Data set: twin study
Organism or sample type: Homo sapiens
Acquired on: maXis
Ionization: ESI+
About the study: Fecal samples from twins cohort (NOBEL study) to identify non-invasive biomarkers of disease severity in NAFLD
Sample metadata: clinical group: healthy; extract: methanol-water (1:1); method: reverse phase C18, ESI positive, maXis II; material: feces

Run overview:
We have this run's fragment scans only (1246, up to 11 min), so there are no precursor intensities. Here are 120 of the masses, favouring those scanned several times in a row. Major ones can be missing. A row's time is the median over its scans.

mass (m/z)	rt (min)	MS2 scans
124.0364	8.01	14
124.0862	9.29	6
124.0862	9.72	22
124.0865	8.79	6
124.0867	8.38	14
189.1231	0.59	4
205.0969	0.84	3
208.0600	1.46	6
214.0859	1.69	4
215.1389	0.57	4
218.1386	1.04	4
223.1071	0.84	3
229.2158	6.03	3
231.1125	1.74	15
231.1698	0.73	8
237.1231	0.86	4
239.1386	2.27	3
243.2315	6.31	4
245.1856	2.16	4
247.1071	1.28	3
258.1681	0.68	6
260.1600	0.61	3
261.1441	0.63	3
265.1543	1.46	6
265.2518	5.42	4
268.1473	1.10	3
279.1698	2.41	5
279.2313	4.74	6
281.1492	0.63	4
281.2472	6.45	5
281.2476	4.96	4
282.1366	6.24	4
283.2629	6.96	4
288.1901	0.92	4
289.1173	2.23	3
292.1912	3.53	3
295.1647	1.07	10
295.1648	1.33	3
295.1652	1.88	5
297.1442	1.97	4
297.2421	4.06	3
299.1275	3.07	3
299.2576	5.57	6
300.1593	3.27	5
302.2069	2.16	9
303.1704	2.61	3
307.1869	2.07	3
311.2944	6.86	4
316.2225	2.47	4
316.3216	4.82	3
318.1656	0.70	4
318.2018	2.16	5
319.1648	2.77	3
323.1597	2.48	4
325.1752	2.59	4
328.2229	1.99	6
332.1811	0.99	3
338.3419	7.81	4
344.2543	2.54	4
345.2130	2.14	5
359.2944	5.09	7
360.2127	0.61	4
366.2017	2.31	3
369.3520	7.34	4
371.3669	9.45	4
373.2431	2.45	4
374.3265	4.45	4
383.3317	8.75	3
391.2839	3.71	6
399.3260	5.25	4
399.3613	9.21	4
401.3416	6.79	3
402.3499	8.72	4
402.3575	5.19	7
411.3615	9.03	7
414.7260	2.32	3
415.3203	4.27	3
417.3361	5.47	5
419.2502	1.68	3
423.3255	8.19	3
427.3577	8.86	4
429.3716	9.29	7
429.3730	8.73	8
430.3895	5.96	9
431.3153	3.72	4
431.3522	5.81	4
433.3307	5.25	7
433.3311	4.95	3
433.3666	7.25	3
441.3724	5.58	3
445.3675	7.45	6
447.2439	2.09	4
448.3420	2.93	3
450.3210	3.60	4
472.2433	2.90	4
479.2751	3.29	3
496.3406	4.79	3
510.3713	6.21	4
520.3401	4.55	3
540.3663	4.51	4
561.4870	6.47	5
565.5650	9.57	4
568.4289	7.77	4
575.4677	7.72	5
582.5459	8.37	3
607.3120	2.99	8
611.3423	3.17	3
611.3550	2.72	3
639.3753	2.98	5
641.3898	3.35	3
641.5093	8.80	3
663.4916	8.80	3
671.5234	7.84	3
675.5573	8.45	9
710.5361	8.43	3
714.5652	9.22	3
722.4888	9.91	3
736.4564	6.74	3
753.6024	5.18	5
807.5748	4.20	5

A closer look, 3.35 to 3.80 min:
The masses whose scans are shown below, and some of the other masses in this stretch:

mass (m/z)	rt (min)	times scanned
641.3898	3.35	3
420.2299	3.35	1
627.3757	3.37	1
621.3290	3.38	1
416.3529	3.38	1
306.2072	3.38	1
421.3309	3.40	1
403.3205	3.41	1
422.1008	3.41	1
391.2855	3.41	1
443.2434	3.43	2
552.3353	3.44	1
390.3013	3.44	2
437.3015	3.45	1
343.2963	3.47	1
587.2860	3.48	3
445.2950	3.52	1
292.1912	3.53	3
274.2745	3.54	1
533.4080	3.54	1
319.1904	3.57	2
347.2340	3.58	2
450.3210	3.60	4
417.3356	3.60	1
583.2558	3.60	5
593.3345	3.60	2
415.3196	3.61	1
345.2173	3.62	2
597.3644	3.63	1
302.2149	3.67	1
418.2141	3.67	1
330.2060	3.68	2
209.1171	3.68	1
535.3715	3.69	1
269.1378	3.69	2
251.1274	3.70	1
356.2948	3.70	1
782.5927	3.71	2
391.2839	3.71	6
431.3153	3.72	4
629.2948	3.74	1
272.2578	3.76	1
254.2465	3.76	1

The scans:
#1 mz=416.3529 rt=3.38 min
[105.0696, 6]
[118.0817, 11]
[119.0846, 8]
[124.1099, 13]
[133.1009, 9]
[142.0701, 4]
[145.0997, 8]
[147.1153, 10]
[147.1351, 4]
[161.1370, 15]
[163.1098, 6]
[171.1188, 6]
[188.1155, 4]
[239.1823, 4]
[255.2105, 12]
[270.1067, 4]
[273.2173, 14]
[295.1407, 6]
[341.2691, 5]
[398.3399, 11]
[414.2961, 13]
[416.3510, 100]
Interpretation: Best ion formula, uncertain: C27H46NO2+.

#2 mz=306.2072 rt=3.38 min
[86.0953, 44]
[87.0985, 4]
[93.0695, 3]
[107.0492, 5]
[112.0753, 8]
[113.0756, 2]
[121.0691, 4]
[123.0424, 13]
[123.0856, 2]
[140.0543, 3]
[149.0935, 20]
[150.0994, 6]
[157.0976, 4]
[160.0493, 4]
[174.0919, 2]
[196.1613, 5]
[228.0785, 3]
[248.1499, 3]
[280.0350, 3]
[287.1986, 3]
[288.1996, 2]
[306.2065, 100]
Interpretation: Best ion formula, uncertain: C18H28NO3+. Estimated probability 0.57.
Fragment ions: 306.2065 = precursor | 174.0919 = C11H12NO+ | 112.0753 = C6H10NO+ | 107.0492 = C7H7O+ | 93.0695 = C7H9+ | 86.0953 = C5H12N+

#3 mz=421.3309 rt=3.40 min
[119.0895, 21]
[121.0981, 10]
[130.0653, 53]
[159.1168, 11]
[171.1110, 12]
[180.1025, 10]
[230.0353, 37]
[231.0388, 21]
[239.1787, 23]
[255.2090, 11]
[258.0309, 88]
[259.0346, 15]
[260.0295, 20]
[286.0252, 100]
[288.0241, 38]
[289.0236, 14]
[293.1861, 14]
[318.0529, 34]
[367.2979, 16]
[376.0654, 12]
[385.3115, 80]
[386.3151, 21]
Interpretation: Best ion formula, uncertain: C26H45O4+. Some main peaks are unassigned, so the spectrum may be mixed.

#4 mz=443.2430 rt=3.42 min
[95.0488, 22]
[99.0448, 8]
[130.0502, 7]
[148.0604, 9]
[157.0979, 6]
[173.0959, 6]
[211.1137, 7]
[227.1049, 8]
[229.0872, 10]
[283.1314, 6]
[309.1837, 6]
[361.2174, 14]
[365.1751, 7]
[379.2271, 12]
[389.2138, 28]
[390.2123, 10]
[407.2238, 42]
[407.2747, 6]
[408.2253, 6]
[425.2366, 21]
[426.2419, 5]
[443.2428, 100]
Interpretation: Best ion formula, uncertain: C26H35O6+. This scan alone may not settle the call.

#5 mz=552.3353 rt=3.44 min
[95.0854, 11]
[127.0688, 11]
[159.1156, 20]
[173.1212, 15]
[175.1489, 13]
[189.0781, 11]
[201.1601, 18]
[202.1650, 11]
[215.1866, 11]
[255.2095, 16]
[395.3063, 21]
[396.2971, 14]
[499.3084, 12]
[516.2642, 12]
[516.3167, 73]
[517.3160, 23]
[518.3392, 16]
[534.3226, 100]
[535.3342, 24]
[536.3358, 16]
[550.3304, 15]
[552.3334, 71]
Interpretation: Best ion formula, uncertain: C30H50NO6S+. This scan alone may not settle the call.

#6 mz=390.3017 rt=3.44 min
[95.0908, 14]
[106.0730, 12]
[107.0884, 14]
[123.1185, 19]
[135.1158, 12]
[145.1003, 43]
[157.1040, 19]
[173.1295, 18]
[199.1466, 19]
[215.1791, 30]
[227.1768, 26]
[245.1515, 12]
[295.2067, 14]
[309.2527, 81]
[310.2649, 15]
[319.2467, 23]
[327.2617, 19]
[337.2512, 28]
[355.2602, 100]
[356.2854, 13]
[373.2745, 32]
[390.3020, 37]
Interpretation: The ion is C24H40NO3+. Estimated probability 0.96. Likely class: Steroids and steroid derivatives. This scan alone may not settle the call.
Fragment ions: 390.3020 = precursor | 373.2745 = C24H37O3+ (NH3 lost) | 355.2602 = C24H35O2+ (H2O + NH3 lost) | 337.2512 = C24H33O+ (2 H2O + NH3 lost) | 310.2649 = C23H34+• | 295.2067 = C21H27O+ | 245.1515 = C16H21O2+ | 215.1791 = C16H23+ | 199.1466 = C15H19+ | 145.1003 = C11H13+ | 135.1158 = C10H15+

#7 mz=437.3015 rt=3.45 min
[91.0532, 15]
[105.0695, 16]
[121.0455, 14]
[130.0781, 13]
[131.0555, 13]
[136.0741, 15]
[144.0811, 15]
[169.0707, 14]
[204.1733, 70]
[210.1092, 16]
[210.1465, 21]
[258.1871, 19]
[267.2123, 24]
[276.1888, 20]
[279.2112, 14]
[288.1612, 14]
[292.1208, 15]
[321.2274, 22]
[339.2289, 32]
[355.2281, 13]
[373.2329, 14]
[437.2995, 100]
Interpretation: Fragments with one fitting formula: 144.0811 C10H10N+, 105.0695 C8H9+.

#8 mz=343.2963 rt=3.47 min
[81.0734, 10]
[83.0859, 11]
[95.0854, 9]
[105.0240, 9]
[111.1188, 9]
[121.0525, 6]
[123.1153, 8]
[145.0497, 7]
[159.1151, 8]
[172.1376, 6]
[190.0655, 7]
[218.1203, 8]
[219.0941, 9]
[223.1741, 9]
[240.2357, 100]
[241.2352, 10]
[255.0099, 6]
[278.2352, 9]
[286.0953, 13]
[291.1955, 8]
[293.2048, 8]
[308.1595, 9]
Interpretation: The ion is C19H39N2O3+. Some main peaks are unassigned, so the spectrum may be mixed.

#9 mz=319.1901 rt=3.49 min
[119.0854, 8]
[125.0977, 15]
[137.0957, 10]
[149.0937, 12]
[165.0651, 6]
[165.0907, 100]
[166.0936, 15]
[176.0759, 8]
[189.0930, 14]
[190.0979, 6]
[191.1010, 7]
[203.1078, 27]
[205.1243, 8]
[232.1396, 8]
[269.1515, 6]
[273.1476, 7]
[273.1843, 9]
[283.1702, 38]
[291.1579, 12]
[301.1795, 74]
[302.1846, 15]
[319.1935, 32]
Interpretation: C19H27O4+; most likely C19H26O4 as [M+H]+. No structure assigned. Estimated probability 0.84.
Fragment ions: 301.1795 = C19H25O3+ (H2O lost) | 291.1579 = C17H23O4+ (C2H4 lost) | 283.1702 = C19H23O2+ (2 H2O lost) | 273.1843 = C18H25O2+ (CH2O2 lost) | 273.1476 = C17H21O3+ (C2H6O lost) | 269.1515 = C18H21O2+ | 165.0907 = C10H13O2+ | 137.0957 = C9H13O+ | 119.0854 = C9H11+
Candidates for C19H26O4 [M+H]+, with the chance of each: 11% Cc1c(C)c2c(c(C)c1O)C=CC(C)(CCCC(C)C(=O)O)O2 (in silico) | 89% other

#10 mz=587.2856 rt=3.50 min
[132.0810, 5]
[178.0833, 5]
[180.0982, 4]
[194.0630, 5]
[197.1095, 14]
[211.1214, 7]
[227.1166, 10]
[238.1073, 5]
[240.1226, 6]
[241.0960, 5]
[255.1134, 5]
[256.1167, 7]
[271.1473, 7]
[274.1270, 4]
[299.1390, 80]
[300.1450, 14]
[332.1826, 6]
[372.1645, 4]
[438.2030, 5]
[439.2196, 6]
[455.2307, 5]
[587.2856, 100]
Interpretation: Best ion formula, uncertain: C33H39N4O6+. Estimated probability 0.57. Likely class: Tetrapyrroles and derivatives.
Fragment ions: 587.2856 = precursor | 439.2196 = C25H31N2O5+ | 299.1390 = C17H19N2O3+ | 274.1270 = C12H20NO6+ | 271.1473 = C21H19+ | 256.1167 = C12H18NO5+ | 255.1134 = C15H15N2O2+ | 241.0960 = C14H13N2O2+ | 240.1226 = C12H18NO4+ | 238.1073 = C12H16NO4+ | 227.1166 = C14H15N2O+ | 211.1214 = C14H15N2+ | 180.0982 = C5H14N3O4+ | 132.0810 = C9H10N+
Candidates for C33H38N4O6 [M+H]+, with the chance of each: 15% CCC1=C(C)C(C=c2[nH]c(=Cc3[nH]c(C=C4NC(=O)C(C)=C4CC)c(C)c3CCC(=O)O)c(CCC(=O)O)c2C)=NC1=O | 12% CC=C1C(=Cc2[nH]c(C=c3[nH]c(=CC4=NC(=O)C(CC)=C4C)c(C)c3CCC(=O)O)c(CCC(=O)O)c2C)N=C(O)C1C | 73% other

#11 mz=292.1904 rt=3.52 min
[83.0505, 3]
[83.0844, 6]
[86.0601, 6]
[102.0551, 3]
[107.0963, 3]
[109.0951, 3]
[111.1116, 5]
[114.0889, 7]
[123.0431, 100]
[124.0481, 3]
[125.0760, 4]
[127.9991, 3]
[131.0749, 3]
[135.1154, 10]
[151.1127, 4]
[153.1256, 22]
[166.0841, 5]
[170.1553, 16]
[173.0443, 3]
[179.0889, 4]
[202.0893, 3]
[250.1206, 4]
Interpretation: Formula candidates: C17H26NO3+, score 0.54. If right, neutral C17H25NO3, [M+H]+. Under C17H26NO3+: peaks explained: 135.1154 C10H15+, 123.0431 C7H7O2+, 86.0601 C4H8NO+, 83.0844 C6H11+.

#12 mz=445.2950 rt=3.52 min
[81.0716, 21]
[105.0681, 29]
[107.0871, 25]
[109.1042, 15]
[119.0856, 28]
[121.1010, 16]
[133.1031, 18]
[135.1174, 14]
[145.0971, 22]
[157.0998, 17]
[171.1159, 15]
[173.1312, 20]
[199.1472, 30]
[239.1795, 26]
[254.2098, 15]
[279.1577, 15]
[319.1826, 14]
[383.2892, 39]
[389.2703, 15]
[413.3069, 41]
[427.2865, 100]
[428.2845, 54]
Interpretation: Fragments with one fitting formula: 171.1159 C13H15+, 135.1174 C10H15+, 121.1010 C9H13+, 119.0856 C9H11+.

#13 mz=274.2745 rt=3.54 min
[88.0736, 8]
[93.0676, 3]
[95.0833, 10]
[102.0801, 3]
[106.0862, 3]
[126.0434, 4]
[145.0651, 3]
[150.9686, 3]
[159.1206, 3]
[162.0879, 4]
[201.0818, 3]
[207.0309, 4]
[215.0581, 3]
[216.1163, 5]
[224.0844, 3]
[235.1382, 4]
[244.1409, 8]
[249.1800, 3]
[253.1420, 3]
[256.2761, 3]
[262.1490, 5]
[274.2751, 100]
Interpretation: Best ion formula, uncertain: C16H36NO2+.

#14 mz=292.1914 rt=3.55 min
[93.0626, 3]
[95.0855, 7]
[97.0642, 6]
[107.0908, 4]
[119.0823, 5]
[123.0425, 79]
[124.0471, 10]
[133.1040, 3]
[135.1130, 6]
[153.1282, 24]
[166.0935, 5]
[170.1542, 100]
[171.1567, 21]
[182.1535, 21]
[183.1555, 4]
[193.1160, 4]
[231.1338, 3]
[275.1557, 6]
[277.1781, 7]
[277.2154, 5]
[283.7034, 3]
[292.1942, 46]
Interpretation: Fragments with one fitting formula: 170.1542 C10H20NO+, 95.0855 C7H11+.

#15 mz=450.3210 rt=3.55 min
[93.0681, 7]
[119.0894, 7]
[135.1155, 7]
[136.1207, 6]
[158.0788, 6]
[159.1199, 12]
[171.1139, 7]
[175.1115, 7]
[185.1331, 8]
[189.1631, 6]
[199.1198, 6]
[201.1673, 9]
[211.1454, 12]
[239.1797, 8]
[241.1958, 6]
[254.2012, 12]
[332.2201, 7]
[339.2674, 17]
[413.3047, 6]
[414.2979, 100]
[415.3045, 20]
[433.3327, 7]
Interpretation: [M+H]+ of C26H43NO5: Glycoursodeoxycholic acid, CC(CCC(=O)NCC(=O)O)C1CCC2C3C(O)CC4CC(O)CCC4(C)C3CCC12C, or an isomer much like it. Estimated probability 0.93. Likely class: Steroids and steroid derivatives.
Fragment ions: 415.3045 = C26H41NO3+• | 414.2979 = C26H40NO3+ (2 H2O lost) | 339.2674 = C24H35O+ | 332.2201 = C20H30NO3+ | 254.2012 = C19H26+• | 241.1958 = C18H25+ | 239.1797 = C18H23+ | 189.1631 = C14H21+ | 185.1331 = C14H17+ | 175.1115 = C12H15O+ | 135.1155 = C10H15+
Candidates for C26H43NO5 [M+H]+, with the chance of each: 20% Glycoursodeoxycholic acid, CC(CCC(=O)NCC(=O)O)C1CCC2C3C(O)CC4CC(O)CCC4(C)C3CCC12C | 6% glycodeoxycholic acid, CC(CCC(=O)NCC(=O)O)C1CCC2C3CCC4CC(O)CCC4(C)C3CC(O)C12C | 5% Glycohyodeoxycholic acid, CC(CCC(=O)NCC(=O)O)C1CCC2C3CC(O)C4CC(O)CCC4(C)C3CCC12C | 69% other

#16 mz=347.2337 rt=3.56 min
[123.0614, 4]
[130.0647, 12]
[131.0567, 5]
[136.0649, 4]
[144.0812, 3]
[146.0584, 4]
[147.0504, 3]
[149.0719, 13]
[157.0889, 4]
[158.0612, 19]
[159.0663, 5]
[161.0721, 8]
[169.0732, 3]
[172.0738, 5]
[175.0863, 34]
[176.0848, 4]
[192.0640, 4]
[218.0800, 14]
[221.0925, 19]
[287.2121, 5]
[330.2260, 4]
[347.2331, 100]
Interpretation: The ion is C20H31N2O3+. This scan alone may not settle the call. Estimated probability 0.90.
Fragment ions: 347.2331 = precursor | 287.2121 = C18H27N2O+ (C2H4O2 lost) | 221.0925 = C11H13N2O3+ | 218.0800 = C12H12NO3+ | 192.0640 = C10H10NO3+ | 175.0863 = C10H11N2O+ | 169.0732 = C8H11NO3+• | 157.0889 = C11H11N+• | 146.0584 = C9H8NO+ | 144.0812 = C10H10N+ | 130.0647 = C9H8N+

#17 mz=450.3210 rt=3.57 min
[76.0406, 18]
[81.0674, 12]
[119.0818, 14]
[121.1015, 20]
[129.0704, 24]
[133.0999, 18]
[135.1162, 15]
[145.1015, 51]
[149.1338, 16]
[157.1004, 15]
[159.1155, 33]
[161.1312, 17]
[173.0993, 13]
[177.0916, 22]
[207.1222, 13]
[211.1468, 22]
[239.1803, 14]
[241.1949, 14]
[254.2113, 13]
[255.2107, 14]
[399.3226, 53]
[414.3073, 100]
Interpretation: Best ion formula, uncertain: C26H44NO5+.

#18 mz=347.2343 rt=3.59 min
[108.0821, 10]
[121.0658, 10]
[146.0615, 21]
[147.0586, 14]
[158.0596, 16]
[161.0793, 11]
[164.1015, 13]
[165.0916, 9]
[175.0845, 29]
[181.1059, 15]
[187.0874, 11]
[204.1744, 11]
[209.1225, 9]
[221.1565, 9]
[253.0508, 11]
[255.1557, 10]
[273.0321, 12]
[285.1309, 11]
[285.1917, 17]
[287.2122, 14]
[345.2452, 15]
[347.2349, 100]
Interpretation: Losses from the precursor: C2H4O2 to 287.2122. Fragments with one fitting formula: 165.0916 C10H13O2+.

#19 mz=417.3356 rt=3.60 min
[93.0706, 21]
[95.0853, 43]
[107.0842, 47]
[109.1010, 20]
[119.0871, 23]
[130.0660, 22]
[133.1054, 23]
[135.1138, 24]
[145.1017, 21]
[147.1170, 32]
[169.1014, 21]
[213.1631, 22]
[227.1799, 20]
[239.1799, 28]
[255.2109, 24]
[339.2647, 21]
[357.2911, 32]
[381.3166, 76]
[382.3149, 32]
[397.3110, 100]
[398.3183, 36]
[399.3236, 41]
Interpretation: The ion is C27H45O3+. Estimated probability 1.00. Likely class: Steroids and steroid derivatives.
Fragment ions: 399.3236 = C27H43O2+ (H2O lost) | 398.3183 = C27H42O2+• | 381.3166 = C27H41O+ (2 H2O lost) | 339.2647 = C24H35O+ | 255.2109 = C19H27+ | 227.1799 = C17H23+ | 213.1631 = C16H21+ | 169.1014 = C13H13+ | 147.1170 = C11H15+ | 145.1017 = C11H13+ | 109.1010 = C8H13+ | 107.0842 = C8H11+ | 95.0853 = C7H11+ | 93.0706 = C7H9+

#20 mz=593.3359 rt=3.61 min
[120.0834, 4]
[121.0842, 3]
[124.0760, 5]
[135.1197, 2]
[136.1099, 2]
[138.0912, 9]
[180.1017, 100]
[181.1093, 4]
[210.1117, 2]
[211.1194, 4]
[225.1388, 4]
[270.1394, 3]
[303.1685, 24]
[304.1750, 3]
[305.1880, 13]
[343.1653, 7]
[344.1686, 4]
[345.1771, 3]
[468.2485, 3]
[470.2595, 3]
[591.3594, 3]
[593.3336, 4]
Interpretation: Tentatively Urobilinogen, CCC1=C(C)C(Cc2[nH]c(Cc3[nH]c(CC4NC(=O)C(C)=C4CC)c(C)c3CCC(=O)O)c(CCC(=O)O)c2C)NC1=O (C33H44N4O6, [M+H]+). Estimated probability 0.67. Likely class: Tetrapyrroles and derivatives.
Fragment ions: 593.3336 = precursor | 343.1653 = C19H23N2O4+ | 305.1880 = C22H25O+ | 303.1685 = C17H23N2O3+ | 180.1017 = C10H14NO2+ | 138.0912 = C8H12NO+ | 124.0760 = C7H10NO+
Candidates for C33H44N4O6 [M+H]+, with the chance of each: 67% Urobilinogen, CCC1=C(C)C(Cc2[nH]c(Cc3[nH]c(CC4NC(=O)C(C)=C4CC)c(C)c3CCC(=O)O)c(CCC(=O)O)c2C)NC1=O | 6% CCC1=C(C)C(Cc2[nH]c(Cc3[nH]c(CC4NC(=O)C(CC)=C4C)c(C)c3CCC(=O)O)c(CCC(=O)O)c2C)NC1=O | 27% other

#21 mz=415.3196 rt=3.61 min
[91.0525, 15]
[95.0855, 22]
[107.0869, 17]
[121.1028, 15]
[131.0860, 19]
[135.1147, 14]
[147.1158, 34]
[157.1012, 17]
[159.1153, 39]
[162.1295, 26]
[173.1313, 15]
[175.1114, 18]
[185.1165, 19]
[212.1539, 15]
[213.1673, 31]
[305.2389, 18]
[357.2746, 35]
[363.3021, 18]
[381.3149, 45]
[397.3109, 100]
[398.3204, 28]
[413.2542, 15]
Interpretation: The ion is C27H43O3+.

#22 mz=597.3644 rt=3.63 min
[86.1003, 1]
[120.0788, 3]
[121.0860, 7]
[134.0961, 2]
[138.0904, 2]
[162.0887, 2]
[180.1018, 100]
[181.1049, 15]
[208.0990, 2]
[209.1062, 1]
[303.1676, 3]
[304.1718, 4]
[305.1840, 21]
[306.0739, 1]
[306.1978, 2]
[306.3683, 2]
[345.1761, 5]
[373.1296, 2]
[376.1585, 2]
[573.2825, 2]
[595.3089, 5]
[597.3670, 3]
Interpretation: Tentatively Stercobilinogen, CCC1C(=O)NC(Cc2[nH]c(Cc3[nH]c(CC4NC(=O)C(C)C4CC)c(C)c3CCC(=O)O)c(CCC(=O)O)c2C)C1C (C33H48N4O6, [M+H]+). Estimated probability 0.68. Likely class: Tetrapyrroles and derivatives.
Fragment ions: 597.3670 = precursor | 345.1761 = C14H25N4O6+ | 305.1840 = C17H25N2O3+ | 180.1018 = C10H14NO2+ | 121.0860 = C5H13O3+
Candidates for C33H48N4O6 [M+H]+, with the chance of each: 68% Stercobilinogen, CCC1C(=O)NC(Cc2[nH]c(Cc3[nH]c(CC4NC(=O)C(C)C4CC)c(C)c3CCC(=O)O)c(CCC(=O)O)c2C)C1C | 32% other

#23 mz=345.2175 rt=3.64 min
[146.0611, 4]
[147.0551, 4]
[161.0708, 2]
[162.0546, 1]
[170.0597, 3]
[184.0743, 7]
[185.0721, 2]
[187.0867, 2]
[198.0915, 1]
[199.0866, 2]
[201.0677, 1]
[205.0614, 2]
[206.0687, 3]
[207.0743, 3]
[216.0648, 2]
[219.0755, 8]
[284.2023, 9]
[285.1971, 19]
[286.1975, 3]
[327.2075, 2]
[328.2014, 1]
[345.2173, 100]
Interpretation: Losses from the precursor: H2O to 327.2075, C2H4O2 to 285.1971.

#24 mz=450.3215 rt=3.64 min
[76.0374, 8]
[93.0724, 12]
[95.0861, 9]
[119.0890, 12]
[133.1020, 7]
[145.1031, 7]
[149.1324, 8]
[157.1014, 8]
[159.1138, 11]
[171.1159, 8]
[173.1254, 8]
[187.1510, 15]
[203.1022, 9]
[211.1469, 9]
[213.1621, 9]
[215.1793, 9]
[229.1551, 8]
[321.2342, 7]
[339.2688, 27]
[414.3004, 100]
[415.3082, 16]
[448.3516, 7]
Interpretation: Tentatively glycodeoxycholic acid, CC(CCC(=O)NCC(=O)O)C1CCC2C3CCC4CC(O)CCC4(C)C3CC(O)C12C or a related isomer (C26H43NO5, [M+H]+). Estimated probability 0.56. Likely class: Steroids and steroid derivatives.
Fragment ions: 415.3082 = C26H41NO3+• | 414.3004 = C26H40NO3+ (2 H2O lost) | 339.2688 = C24H35O+ | 215.1793 = C16H23+ | 213.1621 = C16H21+ | 211.1469 = C16H19+ | 171.1159 = C13H15+ | 157.1014 = C12H13+ | 149.1324 = C11H17+ | 95.0861 = C7H11+
Candidates for C26H43NO5 [M+H]+, with the chance of each: 26% glycodeoxycholic acid, CC(CCC(=O)NCC(=O)O)C1CCC2C3CCC4CC(O)CCC4(C)C3CC(O)C12C | 74% other

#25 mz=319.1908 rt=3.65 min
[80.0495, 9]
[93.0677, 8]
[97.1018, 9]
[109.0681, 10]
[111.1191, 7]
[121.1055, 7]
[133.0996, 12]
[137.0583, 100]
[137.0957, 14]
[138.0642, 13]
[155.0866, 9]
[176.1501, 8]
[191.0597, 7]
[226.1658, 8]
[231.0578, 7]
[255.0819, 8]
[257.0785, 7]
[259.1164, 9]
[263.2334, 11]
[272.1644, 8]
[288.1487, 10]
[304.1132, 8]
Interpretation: Best ion formula, uncertain: C19H27O4+. Estimated probability 0.80.
Fragment ions: 137.0957 = C9H13O+ | 137.0583 = C8H9O2+ | 97.1018 = C7H13+

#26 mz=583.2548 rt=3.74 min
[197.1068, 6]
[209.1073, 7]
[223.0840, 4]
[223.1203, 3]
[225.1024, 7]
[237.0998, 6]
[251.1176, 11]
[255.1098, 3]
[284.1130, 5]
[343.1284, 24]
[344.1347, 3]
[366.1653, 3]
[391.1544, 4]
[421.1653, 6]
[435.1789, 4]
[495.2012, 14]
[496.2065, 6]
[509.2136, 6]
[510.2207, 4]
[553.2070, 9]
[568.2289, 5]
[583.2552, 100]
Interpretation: Best ion formula, uncertain: C33H35N4O6+. Estimated probability 0.84. Likely class: Tetrapyrroles and derivatives.
Fragment ions: 583.2552 = precursor | 568.2289 = C32H32N4O6+• | 553.2070 = C31H29N4O6+ (C2H6 lost) | 509.2136 = C30H29N4O4+ (C3H6O2 lost) | 495.2012 = C29H27N4O4+ (C4H8O2 lost) | 366.1653 = C17H24N3O6+ | 343.1284 = C18H19N2O5+ | 284.1130 = C13H18NO6+ | 251.1176 = C16H15N2O+ | 237.0998 = C15H13N2O+ | 225.1024 = C14H13N2O+ | 223.1203 = C12H17NO3+• | 223.0840 = C11H13NO4+• | 209.1073 = C14H13N2+ | 197.1068 = C13H13N2+
Candidates for C33H34N4O6 [M+H]+, with the chance of each: 13% C=Cc1c(C=C2NC(=O)C(CCC(=O)O)=C2C)[nH]c(C=c2[nH]c(=CC3=NC(=O)C(CCC(=O)O)=C3C)c(C)c2C=C)c1C | 4% C=CC1=C(C)C(C=c2[nH]c(=Cc3[nH]c(C=C4NC(=O)C(C)=C4CCC(=O)O)c(CCC(=O)O)c3C)c(C)c2C=C)=NC1=O | 3% C=Cc1c(C=c2[nH]c(=CC3=NC(=O)C(CCC(=O)O)=C3C)c(C=C)c2C)[nH]c(C=C2NC(=O)C(C)=C2CCC(=O)O)c1C | 80% other

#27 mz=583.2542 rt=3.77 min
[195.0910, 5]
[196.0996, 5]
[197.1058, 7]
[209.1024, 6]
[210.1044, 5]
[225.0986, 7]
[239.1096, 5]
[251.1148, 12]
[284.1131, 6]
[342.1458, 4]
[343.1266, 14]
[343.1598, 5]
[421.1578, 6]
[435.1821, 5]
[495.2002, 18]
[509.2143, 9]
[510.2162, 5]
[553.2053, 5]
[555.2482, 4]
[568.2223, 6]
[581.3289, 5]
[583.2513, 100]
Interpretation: Best ion formula, uncertain: C33H35N4O6+. Estimated probability 0.53.
Fragment ions: 583.2513 = precursor | 553.2053 = C31H29N4O6+ (C2H6 lost) | 510.2162 = C31H30N2O5+• | 509.2143 = C30H29N4O4+ (C3H6O2 lost) | 495.2002 = C29H27N4O4+ (C4H8O2 lost) | 343.1598 = C14H23N4O6+ | 343.1266 = C18H19N2O5+ | 284.1131 = C13H18NO6+ | 225.0986 = C9H13N4O3+ | 210.1044 = C15H14O+• | 197.1058 = C13H13N2+ | 196.0996 = C13H12N2+• | 195.0910 = C13H11N2+

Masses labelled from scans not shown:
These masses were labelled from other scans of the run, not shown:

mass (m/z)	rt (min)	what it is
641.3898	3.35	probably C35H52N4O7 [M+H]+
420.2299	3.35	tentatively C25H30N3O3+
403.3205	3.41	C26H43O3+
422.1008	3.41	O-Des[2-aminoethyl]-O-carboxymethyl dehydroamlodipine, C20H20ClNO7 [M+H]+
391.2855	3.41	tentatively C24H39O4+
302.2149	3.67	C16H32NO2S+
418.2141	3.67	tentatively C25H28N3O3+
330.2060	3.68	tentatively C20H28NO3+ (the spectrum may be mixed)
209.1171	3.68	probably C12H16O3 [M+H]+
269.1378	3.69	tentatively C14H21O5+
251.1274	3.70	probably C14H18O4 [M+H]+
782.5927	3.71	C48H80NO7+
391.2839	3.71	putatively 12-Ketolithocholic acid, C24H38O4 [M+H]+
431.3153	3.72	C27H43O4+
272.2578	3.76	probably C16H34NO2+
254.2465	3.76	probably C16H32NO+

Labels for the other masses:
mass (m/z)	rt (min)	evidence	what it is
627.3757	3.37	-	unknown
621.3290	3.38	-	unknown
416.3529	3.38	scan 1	tentatively C27H46NO2+
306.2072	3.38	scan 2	tentatively C18H28NO3+
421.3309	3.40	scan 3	tentatively C26H45O4+ (the spectrum may be mixed)
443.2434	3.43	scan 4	tentatively C26H35O6+
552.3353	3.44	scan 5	tentatively C30H50NO6S+
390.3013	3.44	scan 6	probably C24H40NO3+
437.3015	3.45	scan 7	unknown
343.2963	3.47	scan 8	probably C19H39N2O3+ (the spectrum may be mixed)
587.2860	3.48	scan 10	tentatively C33H39N4O6+
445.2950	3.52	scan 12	unknown
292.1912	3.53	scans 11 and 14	unknown
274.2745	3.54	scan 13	tentatively C16H36NO2+
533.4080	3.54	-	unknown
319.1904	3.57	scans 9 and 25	probably C19H26O4 [M+H]+
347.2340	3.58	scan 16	probably C20H31N2O3+
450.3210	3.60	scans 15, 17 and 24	Glycoursodeoxycholic acid or an isomer, C26H43NO5 [M+H]+
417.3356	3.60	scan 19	C27H45O3+
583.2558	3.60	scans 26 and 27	tentatively C33H35N4O6+
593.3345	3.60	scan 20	tentatively Urobilinogen, C33H44N4O6 [M+H]+
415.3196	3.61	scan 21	probably C27H43O3+
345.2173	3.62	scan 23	unknown
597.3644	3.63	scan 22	tentatively Stercobilinogen, C33H48N4O6 [M+H]+
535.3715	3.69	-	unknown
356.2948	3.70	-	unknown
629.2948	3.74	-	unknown